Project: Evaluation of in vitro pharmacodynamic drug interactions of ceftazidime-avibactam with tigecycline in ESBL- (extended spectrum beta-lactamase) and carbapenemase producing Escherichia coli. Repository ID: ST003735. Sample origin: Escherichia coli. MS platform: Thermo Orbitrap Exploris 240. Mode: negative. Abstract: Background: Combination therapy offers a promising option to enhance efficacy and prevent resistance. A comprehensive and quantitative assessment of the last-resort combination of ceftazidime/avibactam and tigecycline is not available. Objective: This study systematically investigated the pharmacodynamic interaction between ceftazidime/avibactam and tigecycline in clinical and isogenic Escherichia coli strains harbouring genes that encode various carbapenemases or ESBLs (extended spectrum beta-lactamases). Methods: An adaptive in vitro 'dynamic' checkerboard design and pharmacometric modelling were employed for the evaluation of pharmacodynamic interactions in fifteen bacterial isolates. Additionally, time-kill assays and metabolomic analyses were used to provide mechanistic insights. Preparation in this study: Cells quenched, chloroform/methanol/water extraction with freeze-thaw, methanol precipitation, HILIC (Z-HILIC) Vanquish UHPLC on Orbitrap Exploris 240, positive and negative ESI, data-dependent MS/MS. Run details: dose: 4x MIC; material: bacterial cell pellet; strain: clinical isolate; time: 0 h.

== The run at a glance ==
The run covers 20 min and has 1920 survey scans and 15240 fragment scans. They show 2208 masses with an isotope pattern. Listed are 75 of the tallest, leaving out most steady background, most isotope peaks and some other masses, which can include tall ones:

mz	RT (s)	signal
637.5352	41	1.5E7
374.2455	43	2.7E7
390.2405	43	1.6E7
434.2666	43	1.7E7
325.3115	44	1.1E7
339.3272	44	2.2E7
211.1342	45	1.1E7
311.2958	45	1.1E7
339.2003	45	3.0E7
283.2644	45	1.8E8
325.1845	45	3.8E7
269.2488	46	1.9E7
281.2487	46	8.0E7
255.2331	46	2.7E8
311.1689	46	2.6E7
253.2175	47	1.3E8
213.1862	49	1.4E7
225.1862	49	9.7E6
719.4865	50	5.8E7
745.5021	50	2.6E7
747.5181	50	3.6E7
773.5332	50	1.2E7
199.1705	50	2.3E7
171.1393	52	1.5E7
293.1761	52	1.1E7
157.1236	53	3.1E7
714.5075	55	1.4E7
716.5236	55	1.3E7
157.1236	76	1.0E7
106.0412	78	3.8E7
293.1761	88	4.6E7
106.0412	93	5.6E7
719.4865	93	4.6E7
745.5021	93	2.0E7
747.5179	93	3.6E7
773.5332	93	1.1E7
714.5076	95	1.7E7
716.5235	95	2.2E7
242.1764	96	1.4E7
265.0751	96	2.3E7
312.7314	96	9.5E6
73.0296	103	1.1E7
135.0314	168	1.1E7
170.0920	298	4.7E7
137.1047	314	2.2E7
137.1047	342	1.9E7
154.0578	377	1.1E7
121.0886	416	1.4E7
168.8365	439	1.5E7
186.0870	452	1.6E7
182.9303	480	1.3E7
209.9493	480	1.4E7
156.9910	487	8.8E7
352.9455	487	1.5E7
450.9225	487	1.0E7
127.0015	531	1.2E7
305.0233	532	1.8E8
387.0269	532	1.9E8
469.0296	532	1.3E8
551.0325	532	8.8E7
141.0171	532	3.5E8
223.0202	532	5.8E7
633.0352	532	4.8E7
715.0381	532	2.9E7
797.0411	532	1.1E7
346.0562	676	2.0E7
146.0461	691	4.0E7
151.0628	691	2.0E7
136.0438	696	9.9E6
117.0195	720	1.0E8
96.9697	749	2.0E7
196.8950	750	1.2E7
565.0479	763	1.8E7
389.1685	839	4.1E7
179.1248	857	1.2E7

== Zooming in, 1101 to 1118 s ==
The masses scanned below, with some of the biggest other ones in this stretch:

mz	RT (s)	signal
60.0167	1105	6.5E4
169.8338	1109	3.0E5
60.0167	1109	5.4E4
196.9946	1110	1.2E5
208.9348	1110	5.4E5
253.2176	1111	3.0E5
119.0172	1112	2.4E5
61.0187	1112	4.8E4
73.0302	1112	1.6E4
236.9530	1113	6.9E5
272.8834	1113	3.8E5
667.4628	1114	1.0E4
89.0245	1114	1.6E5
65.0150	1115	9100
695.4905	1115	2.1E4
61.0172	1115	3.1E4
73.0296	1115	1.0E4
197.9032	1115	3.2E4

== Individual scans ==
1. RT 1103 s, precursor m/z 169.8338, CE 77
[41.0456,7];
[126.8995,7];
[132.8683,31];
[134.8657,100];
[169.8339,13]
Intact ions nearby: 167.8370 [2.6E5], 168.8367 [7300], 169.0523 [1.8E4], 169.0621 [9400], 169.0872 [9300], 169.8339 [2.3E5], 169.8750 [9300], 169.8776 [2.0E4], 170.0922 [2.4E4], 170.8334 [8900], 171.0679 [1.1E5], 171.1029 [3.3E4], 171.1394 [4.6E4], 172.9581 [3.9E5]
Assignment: Reads as inorganic or metal-containing ion. (p = 0.65)

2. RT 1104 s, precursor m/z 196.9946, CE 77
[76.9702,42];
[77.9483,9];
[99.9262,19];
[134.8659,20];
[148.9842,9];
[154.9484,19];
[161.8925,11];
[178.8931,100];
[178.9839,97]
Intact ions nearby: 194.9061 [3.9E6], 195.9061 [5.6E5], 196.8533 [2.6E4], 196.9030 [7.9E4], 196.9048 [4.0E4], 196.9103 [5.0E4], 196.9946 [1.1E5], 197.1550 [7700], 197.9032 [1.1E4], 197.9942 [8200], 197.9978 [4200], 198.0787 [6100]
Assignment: Reads as inorganic or metal-containing ion. (p = 0.80) The spectrum may be mixed.

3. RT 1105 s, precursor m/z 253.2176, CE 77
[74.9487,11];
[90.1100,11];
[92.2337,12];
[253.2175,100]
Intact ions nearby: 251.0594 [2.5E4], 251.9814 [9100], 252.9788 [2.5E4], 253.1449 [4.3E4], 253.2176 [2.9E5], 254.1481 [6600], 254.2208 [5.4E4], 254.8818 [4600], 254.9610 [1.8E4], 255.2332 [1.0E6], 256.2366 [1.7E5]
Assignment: Composition C16H29O2-; not identified further. This scan alone may not settle the call.

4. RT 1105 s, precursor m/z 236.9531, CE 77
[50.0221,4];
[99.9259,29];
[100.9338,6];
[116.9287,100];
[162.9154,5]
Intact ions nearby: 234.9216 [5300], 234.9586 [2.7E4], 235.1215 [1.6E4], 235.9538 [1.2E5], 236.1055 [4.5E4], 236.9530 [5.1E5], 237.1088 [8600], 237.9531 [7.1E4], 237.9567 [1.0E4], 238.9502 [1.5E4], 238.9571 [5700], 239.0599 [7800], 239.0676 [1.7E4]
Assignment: Reads as inorganic or metal-containing ion. This scan alone may not settle the call. (p = 0.78)

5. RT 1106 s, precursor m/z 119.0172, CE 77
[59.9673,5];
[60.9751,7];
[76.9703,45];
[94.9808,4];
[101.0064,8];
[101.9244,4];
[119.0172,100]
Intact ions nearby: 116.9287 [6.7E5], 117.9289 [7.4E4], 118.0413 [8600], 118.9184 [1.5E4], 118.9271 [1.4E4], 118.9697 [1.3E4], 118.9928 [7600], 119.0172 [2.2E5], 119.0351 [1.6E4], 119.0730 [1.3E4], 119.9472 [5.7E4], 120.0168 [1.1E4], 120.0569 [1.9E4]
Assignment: Ion formula probably C4H7O2S-. (p = 0.51). Likely class: Sulfonyls.
Fragment ions: 119.0172 = C4H7O2S- precursor; 101.0064 = C4H5OS- (H2O lost); 76.9703 = CHO2S- (C3H6 lost); 60.9751 = CHOS- (C3H6O lost)

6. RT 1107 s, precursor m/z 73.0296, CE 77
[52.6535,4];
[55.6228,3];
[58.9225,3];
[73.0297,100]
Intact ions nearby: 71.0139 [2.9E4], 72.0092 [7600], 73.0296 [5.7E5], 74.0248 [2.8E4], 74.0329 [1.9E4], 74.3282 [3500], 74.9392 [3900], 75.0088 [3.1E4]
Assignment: Ion formula probably C3H5O2-. This scan alone may not settle the call.

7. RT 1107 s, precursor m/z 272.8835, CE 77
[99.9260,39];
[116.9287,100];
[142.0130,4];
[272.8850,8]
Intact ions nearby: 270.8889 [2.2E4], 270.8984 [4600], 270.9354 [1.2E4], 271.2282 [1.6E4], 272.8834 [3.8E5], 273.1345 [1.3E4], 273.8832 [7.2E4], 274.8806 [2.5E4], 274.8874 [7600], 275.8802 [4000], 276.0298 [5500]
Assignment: Reads as inorganic or metal-containing ion. (p = 0.65)

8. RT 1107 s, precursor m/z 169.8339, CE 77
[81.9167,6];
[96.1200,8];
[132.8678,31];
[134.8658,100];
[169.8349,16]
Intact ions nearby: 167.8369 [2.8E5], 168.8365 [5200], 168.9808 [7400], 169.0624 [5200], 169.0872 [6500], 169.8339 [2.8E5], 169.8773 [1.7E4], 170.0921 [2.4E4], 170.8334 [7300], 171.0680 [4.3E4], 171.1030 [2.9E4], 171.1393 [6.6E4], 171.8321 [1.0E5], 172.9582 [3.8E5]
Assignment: Reads as inorganic or metal-containing ion. This scan alone may not settle the call. (p = 0.78)

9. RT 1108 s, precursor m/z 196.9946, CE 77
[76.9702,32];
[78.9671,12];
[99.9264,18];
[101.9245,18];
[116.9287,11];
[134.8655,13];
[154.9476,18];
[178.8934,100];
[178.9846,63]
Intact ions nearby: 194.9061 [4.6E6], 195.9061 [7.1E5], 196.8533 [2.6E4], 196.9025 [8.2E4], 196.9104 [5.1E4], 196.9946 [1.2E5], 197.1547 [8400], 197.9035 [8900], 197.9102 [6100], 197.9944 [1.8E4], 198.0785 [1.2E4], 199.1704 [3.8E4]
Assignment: Reads as inorganic or metal-containing ion. (p = 0.80) The spectrum may be mixed.

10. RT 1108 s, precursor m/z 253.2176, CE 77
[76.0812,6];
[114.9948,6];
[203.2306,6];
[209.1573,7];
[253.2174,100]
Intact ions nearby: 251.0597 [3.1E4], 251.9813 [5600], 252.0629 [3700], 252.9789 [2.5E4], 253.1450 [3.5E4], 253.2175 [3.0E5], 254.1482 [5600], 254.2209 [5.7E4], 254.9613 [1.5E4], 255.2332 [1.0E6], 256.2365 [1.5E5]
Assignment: C16H29O2-; most likely C16H30O2 as [M-H]-. No structure assigned.

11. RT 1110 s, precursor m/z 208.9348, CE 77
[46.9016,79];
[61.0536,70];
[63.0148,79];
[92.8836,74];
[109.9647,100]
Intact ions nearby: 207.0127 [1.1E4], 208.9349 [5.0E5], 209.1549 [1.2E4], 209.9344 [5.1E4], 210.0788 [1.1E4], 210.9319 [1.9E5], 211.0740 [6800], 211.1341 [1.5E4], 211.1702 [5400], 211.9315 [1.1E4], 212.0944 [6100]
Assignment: Reads as inorganic or metal-containing ion. (p = 0.65)

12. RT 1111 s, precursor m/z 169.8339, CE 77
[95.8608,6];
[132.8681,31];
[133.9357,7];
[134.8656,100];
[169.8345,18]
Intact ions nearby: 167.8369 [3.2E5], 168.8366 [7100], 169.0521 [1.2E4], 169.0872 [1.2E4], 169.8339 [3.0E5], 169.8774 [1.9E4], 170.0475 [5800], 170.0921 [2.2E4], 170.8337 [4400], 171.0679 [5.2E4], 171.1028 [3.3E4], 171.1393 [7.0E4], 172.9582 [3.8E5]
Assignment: Reads as inorganic or metal-containing ion. (p = 0.65)

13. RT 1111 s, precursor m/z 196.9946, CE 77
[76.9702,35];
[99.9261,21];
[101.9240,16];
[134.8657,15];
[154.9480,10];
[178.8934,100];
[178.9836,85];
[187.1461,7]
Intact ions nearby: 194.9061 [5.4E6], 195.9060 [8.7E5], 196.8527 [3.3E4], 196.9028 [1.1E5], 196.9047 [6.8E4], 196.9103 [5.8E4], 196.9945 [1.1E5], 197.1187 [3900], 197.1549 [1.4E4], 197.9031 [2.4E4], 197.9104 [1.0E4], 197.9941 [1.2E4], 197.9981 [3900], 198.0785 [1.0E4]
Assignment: Reads as inorganic or metal-containing ion. (p = 0.80) The spectrum may be mixed.

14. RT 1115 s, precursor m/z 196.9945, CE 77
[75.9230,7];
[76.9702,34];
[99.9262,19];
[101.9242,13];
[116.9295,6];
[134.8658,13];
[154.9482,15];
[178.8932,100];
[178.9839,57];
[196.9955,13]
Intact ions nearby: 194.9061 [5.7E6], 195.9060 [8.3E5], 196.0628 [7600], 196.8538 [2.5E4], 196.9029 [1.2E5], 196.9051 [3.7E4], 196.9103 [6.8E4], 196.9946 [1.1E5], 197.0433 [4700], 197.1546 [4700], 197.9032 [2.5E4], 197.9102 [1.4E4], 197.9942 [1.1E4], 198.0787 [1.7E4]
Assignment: Reads as inorganic or metal-containing ion. (p = 0.80) The spectrum may be mixed.

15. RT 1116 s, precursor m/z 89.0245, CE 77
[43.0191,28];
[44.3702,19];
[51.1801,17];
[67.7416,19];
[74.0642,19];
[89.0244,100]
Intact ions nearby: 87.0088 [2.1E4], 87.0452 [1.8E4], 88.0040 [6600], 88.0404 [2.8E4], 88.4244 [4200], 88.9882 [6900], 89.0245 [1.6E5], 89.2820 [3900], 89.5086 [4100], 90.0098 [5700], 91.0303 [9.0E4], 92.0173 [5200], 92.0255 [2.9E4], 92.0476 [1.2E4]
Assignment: Composition C3H5O3-; not identified further. This scan alone may not settle the call.

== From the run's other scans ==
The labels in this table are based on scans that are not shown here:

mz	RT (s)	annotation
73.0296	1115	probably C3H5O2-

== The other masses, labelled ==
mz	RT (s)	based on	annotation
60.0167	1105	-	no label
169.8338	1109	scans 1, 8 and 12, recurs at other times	probably an inorganic or metal-containing ion (perhaps background, or a peak's tail)
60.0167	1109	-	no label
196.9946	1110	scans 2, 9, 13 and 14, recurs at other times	probably an inorganic or metal-containing ion (perhaps background, or a peak's tail)
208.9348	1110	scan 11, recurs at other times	probably an inorganic or metal-containing ion (perhaps background, or a peak's tail)
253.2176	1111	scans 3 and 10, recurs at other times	probably C16H30O2 [M-H]- (perhaps background, or a peak's tail)
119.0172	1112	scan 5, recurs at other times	tentatively C4H7O2S- (perhaps background, or a peak's tail)
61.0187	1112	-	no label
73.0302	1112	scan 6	tentatively C3H5O2-
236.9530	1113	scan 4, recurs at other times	probably an inorganic or metal-containing ion (perhaps background, or a peak's tail)
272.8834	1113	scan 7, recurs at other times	probably an inorganic or metal-containing ion (perhaps background, or a peak's tail)
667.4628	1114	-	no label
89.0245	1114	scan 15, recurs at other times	probably C3H5O3- (perhaps background, or a peak's tail)
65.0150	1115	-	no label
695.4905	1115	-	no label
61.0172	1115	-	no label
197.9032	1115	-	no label